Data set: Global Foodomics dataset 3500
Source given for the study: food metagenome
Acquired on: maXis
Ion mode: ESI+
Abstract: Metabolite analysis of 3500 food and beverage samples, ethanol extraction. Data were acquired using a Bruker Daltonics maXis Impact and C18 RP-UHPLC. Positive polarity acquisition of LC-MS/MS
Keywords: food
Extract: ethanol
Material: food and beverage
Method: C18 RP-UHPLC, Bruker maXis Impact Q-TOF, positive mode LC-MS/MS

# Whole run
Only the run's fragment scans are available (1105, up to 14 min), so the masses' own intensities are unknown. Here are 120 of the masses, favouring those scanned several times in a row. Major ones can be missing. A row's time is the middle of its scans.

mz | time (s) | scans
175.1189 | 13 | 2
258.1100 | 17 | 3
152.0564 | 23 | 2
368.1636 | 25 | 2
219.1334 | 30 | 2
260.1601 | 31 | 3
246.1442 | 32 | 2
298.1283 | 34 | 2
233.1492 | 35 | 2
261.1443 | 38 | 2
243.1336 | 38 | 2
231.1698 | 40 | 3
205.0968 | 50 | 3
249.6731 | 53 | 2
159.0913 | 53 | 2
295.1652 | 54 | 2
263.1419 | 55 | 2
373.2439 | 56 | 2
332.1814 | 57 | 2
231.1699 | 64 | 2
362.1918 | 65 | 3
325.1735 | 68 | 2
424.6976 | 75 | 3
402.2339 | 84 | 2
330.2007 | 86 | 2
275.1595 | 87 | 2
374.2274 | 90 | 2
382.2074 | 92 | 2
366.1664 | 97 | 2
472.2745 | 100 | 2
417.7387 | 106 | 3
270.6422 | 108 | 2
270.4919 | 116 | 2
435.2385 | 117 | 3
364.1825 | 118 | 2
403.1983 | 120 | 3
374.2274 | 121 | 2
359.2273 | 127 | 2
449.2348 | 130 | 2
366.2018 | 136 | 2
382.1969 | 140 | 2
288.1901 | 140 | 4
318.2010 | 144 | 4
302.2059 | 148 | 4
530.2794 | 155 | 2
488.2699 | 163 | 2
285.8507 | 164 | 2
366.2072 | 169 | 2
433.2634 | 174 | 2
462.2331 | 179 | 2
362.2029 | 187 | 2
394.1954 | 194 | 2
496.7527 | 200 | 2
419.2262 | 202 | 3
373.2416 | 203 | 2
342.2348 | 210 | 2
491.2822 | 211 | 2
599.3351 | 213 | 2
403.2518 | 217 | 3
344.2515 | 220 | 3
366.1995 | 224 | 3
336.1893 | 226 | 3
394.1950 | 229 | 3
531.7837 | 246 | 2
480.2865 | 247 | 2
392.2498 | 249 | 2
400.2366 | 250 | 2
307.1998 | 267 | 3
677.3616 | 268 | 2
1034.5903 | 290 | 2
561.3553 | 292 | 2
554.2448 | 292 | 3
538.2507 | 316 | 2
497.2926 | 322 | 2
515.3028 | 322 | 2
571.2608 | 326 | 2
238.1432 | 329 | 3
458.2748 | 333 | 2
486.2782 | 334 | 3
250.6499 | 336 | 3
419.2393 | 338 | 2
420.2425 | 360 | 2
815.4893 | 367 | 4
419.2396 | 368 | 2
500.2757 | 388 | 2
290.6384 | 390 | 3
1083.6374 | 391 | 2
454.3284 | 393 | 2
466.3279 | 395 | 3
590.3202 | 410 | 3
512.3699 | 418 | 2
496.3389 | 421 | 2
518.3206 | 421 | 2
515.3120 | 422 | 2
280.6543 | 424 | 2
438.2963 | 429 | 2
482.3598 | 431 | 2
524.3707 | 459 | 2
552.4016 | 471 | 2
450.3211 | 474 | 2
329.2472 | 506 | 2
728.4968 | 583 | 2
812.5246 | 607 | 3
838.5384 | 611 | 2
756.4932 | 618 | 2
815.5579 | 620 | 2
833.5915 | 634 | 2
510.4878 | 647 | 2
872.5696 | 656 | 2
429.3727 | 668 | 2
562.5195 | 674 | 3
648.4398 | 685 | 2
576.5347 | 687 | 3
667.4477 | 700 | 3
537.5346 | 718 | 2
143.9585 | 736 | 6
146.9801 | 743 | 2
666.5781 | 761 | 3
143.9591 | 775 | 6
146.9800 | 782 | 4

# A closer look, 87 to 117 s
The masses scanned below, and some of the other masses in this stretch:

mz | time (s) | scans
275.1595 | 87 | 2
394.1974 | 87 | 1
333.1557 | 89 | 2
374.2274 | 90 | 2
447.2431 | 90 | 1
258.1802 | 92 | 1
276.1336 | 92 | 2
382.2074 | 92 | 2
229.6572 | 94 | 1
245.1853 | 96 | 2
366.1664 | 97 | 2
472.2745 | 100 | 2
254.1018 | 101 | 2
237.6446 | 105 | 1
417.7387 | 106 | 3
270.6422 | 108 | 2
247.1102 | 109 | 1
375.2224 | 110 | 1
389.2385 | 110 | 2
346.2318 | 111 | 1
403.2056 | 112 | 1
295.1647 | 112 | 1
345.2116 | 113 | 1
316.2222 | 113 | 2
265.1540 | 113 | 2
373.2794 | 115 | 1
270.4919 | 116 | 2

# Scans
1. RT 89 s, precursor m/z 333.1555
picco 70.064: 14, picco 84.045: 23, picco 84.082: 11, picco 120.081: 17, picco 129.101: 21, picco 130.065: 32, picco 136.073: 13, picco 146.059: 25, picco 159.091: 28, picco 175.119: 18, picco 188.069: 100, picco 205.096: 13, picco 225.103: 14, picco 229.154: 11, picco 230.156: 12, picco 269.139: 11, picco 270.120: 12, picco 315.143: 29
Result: Precursor loses CH2O2 + H2O to 269.139. Tentatively Glutaminyl-tryptophan, NC(=O)CCC(N)C(=O)NC(Cc1c[nH]c2ccccc12)C(=O)O or a related isomer (C16H20N4O4, [M+H]+). (p = 0.59) Class: Carboxylic acids and derivatives.

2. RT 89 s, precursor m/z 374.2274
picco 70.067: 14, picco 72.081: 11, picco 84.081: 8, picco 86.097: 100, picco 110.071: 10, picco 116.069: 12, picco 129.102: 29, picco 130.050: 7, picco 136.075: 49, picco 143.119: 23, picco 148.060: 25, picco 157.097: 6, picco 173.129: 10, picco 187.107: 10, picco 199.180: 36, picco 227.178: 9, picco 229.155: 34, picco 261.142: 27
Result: Ion C17H32N3O6+, likely [M+H]+ of C17H31N3O6; structure open. (p = 0.95).
Ranked candidates for C17H31N3O6 [M+H]+:
- Leu-Leu-Glu, CC(C)CC(N)C(=O)NC(CC(C)C)C(=O)NC(CCC(=O)O)C(=O)O, p=9%
- Ile-Ile-Glu, CCC(C)C(N)C(=O)NC(C(=O)NC(CCC(=O)O)C(=O)O)C(C)CC, p=5%
- other, p=86%

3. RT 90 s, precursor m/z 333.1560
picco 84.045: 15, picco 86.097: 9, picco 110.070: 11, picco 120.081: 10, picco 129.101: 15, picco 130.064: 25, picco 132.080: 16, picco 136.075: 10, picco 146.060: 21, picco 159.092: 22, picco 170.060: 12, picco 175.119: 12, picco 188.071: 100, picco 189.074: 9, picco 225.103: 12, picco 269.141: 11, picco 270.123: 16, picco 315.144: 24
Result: Precursor loses CH2O2 + H2O to 269.141. Tentatively Glutaminyl-tryptophan, NC(=O)CCC(N)C(=O)NC(Cc1c[nH]c2ccccc12)C(=O)O or a related isomer (C16H20N4O4, [M+H]+). (p = 0.60) Class: Carboxylic acids and derivatives.

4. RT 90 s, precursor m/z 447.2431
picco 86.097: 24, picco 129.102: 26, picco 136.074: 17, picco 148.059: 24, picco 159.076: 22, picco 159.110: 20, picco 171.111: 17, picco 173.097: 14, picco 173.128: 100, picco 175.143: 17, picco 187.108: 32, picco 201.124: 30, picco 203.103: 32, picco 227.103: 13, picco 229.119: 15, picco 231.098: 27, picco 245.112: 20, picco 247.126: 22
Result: Tentative composition C19H35N4O8+. This scan alone may not settle the call. (p = 0.67)

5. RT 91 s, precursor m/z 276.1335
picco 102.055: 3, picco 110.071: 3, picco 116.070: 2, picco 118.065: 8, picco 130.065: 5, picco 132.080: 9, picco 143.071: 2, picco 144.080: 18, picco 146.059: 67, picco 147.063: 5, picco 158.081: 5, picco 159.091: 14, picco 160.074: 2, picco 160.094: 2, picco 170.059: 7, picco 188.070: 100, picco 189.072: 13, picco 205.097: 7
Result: [M+H]+ of C14H17N3O3; probably Alanyl-tryptophan, CC(N)C(=O)NC(Cc1c[nH]c2ccccc12)C(=O)O or a near isomer. (p = 0.71)

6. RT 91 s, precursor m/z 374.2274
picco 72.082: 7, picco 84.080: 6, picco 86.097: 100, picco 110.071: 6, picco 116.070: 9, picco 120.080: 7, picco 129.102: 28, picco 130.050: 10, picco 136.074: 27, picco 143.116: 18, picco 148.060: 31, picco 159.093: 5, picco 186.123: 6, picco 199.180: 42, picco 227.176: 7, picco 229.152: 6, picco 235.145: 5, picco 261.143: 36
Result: Tentatively Leu-Ile-Glu, CCC(C)C(NC(=O)C(N)CC(C)C)C(=O)NC(CCC(=O)O)C(=O)O or a related isomer (C17H31N3O6, [M+H]+). (p = 0.51)

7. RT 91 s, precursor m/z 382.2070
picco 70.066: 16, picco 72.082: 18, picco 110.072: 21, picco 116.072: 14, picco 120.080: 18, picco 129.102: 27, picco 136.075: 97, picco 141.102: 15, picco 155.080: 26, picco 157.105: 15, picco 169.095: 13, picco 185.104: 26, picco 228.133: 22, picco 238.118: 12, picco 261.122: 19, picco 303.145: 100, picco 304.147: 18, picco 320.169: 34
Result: Small ions: 141.102 C7H13N2O+.

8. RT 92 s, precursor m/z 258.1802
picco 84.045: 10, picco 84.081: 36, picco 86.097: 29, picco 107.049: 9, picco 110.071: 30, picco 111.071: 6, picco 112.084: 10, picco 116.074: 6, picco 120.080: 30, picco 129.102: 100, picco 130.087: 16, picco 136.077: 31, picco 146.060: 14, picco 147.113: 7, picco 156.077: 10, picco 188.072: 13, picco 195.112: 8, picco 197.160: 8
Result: Small ions: 110.071 C5H8N3+, 84.081 C5H10N+, 84.045 C4H6NO+. Commonly read as 110.071 (histidine immonium), 84.081 (lysine or pipecolate immonium), though other structures fit.

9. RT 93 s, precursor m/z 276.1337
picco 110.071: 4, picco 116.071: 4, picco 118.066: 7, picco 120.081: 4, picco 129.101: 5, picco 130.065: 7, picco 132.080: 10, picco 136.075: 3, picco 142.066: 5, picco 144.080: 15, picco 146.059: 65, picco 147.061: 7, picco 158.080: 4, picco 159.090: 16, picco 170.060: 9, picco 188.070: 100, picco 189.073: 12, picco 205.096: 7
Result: [M+H]+ of C14H17N3O3; probably Alanyl-tryptophan, CC(N)C(=O)NC(Cc1c[nH]c2ccccc12)C(=O)O or a near isomer. (p = 0.71)

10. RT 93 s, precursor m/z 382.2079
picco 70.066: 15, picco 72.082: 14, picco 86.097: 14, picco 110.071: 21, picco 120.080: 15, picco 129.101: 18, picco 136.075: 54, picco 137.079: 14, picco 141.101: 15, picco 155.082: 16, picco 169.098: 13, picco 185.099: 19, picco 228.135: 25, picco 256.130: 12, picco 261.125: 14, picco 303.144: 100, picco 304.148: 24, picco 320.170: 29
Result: Tentative composition C17H28N5O5+. Another ion of the same compound would help confirm this. (p = 0.61)

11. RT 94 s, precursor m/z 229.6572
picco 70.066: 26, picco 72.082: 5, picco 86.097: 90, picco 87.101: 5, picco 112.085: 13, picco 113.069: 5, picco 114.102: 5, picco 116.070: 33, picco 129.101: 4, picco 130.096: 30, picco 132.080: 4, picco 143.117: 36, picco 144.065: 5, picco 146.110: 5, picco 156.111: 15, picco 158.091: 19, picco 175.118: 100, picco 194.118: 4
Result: No annotation.

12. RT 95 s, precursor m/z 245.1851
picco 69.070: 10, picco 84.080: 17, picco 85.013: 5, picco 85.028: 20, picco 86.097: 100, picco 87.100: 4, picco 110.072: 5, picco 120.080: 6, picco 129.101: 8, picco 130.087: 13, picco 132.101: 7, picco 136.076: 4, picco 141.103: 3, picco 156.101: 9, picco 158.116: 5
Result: Tentatively Leucylleucine, CC(C)CC(N)C(=O)NC(CC(C)C)C(=O)O or a related isomer (C12H24N2O3, [M+H]+). (p = 0.53)

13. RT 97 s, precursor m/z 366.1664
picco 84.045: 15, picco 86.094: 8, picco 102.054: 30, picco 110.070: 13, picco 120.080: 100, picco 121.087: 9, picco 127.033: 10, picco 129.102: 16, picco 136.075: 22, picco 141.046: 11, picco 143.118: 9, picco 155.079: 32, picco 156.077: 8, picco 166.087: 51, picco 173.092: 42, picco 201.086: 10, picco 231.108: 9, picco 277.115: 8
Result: Tentative composition C17H24N3O6+. This spectrum alone may not be enough to confirm it. (p = 0.59)

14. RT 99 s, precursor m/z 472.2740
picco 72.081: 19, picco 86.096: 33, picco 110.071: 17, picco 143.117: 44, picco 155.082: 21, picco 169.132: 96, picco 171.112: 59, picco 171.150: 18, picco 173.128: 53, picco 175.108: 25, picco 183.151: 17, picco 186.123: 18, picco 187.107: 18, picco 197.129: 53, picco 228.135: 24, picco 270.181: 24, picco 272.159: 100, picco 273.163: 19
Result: Ion C21H38N5O7+, likely [M+H]+ of C21H37N5O7; structure open. (p = 0.79). Class: Polypeptides.
Ranked candidates for C21H37N5O7 [M+H]+:
- CC(C)CC(NC(=O)C(N)CO)C(=O)N1CCCC1C(=O)NC(C(=O)NCC(=O)O)C(C)C (in silico), p=9%
- CCC(C)C(NC(=O)C(N)CO)C(=O)N1CCCC1C(=O)NC(C(=O)NCC(=O)O)C(C)C (in silico), p=4%
- other, p=87%

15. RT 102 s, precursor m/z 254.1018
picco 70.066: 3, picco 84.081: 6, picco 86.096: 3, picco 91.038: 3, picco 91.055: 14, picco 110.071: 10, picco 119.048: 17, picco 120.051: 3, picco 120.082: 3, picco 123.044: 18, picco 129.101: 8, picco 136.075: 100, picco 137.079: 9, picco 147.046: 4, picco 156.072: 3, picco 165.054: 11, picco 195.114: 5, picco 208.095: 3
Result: Small ions: 136.075 C8H10NO+, 123.044 C7H7O2+, 84.081 C5H10N+. Commonly read as 136.075 (tyrosine immonium), though other structures fit. Formula candidates: C12H16NO5+, score 0.73. Top candidate: [M+H]+ of C12H15NO5. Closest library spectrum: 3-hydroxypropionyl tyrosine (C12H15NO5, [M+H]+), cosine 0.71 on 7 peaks; too weak to name it.

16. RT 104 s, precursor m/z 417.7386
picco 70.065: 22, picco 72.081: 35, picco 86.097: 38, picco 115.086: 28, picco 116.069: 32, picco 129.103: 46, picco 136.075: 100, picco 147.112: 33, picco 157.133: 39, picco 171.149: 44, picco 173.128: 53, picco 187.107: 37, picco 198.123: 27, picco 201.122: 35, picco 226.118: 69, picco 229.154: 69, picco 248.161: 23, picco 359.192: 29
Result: Small ions: 173.128 C8H17N2O2+, 171.149 C9H19N2O+, 147.112 C6H15N2O2+, 115.086 C5H11N2O+, 72.081 C4H10N+.

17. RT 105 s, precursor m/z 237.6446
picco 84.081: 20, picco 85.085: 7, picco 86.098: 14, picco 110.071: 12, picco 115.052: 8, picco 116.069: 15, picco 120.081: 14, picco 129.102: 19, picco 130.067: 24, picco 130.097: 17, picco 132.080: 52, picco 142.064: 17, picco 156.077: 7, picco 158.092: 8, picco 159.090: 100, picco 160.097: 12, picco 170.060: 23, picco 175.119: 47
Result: Not annotated.

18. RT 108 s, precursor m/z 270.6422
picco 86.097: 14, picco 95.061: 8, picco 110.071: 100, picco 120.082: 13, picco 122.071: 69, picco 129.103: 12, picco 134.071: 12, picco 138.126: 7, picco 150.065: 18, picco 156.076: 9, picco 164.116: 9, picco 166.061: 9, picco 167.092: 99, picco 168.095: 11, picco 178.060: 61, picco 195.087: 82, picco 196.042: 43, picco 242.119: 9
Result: No annotation.

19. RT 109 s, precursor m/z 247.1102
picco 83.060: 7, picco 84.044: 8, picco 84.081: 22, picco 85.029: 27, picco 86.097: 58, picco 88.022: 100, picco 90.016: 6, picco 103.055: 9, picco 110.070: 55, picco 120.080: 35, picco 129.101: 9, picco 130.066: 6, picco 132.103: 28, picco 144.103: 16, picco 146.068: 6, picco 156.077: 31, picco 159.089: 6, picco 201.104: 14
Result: Precursor loses CH2O2 to 201.104. Ion C10H19N2O3S+, likely [M+H]+ of C10H18N2O3S; structure open. (p = 0.87). Class: Carboxylic acids and derivatives. This scan alone may not settle the call.
Ranked candidates for C10H18N2O3S [M+H]+:
- 3-methyl-2-(1,3-thiazolidine-4-carbonylamino)pentanoic acid, CCC(C)C(NC(=O)C1CSCN1)C(=O)O, p=11%
- 4-methyl-2-(1,3-thiazolidine-4-carbonylamino)pentanoic acid, CC(C)CC(NC(=O)C1CSCN1)C(=O)O, p=4%
- other, p=85%

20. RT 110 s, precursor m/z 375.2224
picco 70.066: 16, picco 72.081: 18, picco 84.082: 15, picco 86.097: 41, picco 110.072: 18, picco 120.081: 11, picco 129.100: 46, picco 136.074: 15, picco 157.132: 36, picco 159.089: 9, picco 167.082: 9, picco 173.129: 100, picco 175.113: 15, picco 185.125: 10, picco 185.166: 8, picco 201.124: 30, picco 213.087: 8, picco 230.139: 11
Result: Small ions: 86.097 C5H12N+, 72.081 C4H10N+. Commonly read as 86.097 (leucine or isoleucine immonium), though other structures fit.

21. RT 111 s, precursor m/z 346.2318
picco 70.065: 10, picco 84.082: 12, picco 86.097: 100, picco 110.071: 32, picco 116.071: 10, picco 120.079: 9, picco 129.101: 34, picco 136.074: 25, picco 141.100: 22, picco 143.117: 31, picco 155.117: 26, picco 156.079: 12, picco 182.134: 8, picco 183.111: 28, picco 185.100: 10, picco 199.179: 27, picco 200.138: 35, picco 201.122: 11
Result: Ion C16H32N3O5+, likely [M+H]+ of C16H31N3O5; structure open. (p = 0.90) Class: Polypeptides. This scan alone may not settle the call.

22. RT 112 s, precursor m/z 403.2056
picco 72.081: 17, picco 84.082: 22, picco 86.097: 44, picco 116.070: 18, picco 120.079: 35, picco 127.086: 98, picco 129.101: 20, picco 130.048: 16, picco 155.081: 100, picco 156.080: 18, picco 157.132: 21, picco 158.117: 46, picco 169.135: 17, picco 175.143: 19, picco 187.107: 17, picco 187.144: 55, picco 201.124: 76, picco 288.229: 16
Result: Small ions: 156.080 C11H10N+, 116.070 C5H10NO2+, 86.097 C5H12N+. Commonly read as 86.097 (leucine or isoleucine immonium), though other structures fit.

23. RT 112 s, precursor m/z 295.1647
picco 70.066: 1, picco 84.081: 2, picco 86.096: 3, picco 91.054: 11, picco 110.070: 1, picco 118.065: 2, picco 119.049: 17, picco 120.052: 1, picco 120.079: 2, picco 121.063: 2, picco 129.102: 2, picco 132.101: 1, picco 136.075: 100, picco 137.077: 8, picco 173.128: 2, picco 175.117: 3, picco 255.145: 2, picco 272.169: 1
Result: [M+H]+ of C15H22N2O4: H-Tyr-Leu-OH, CC(C)CC(NC(=O)C(N)Cc1ccc(O)cc1)C(=O)O, or an isomer much like it. (p = 0.95). Class: Carboxylic acids and derivatives.
Ranked candidates for C15H22N2O4 [M+H]+:
- H-Tyr-Leu-OH, CC(C)CC(NC(=O)C(N)Cc1ccc(O)cc1)C(=O)O, p=40%
- H-Tyr-Ile-OH, CCC(C)C(NC(=O)C(N)Cc1ccc(O)cc1)C(=O)O, p=9%
- other, p=51%

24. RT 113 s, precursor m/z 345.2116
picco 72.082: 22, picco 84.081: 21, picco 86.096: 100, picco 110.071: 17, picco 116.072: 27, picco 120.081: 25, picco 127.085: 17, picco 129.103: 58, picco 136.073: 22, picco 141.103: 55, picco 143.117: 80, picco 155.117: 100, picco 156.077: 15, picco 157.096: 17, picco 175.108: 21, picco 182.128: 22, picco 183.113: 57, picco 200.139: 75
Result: Small ions: 86.096 C5H12N+, 84.081 C5H10N+. Commonly read as 86.096 (leucine or isoleucine immonium), 84.081 (lysine or pipecolate immonium), though other structures fit.

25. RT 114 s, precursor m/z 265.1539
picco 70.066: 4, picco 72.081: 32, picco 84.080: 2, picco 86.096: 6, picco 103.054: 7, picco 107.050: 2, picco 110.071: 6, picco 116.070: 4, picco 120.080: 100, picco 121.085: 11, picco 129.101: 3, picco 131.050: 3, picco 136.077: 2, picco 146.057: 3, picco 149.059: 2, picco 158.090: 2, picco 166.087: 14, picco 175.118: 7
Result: Ion C14H21N2O3+, likely [M+H]+ of C14H20N2O3; structure open. (p = 0.97). Class: Carboxylic acids and derivatives.
Ranked candidates for C14H20N2O3 [M+H]+:
- Valylphenylalanine, CC(C)C(N)C(=O)NC(Cc1ccccc1)C(=O)O, p=10%
- other, p=90%

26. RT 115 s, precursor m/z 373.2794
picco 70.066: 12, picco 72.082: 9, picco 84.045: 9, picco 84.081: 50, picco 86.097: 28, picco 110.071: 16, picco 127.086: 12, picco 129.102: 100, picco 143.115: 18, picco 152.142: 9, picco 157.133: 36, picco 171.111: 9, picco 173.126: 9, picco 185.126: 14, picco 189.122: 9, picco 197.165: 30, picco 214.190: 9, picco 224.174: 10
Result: Tentatively Leu-Lys-Leu, CC(C)CC(N)C(=O)NC(CCCCN)C(=O)NC(CC(C)C)C(=O)O or a related isomer (C18H36N4O4, [M+H]+). (p = 0.51)

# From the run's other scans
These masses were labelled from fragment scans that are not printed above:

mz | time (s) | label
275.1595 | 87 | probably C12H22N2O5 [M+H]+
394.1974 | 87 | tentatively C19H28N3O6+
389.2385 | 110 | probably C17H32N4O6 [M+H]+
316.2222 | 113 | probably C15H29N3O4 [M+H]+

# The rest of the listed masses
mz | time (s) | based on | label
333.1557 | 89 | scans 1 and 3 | tentatively Glutaminyl-tryptophan or an isomer, C16H20N4O4 [M+H]+
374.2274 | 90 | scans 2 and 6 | tentatively Leu-Ile-Glu or an isomer, C17H31N3O6 [M+H]+
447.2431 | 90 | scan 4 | tentatively C19H35N4O8+
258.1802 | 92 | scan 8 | unknown
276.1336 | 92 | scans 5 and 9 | likely Alanyl-tryptophan or an isomer, C14H17N3O3 [M+H]+
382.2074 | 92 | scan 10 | tentatively C17H28N5O5+
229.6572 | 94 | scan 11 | unknown
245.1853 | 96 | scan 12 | tentatively Leucylleucine or an isomer, C12H24N2O3 [M+H]+
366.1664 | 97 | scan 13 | tentatively C17H24N3O6+
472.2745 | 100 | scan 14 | probably C21H37N5O7 [M+H]+
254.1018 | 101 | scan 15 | unknown
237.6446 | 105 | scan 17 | unknown
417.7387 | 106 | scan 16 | unknown
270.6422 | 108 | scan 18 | unknown
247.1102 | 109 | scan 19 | probably C10H18N2O3S [M+H]+
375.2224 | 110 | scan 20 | unknown
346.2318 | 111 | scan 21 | probably C16H31N3O5 [M+H]+
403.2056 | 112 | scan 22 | unknown
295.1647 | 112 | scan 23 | H-Tyr-Leu-OH or an isomer, C15H22N2O4 [M+H]+
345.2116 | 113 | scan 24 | unknown
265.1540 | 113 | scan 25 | probably C14H20N2O3 [M+H]+
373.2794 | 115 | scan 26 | tentatively Leu-Lys-Leu or an isomer, C18H36N4O4 [M+H]+
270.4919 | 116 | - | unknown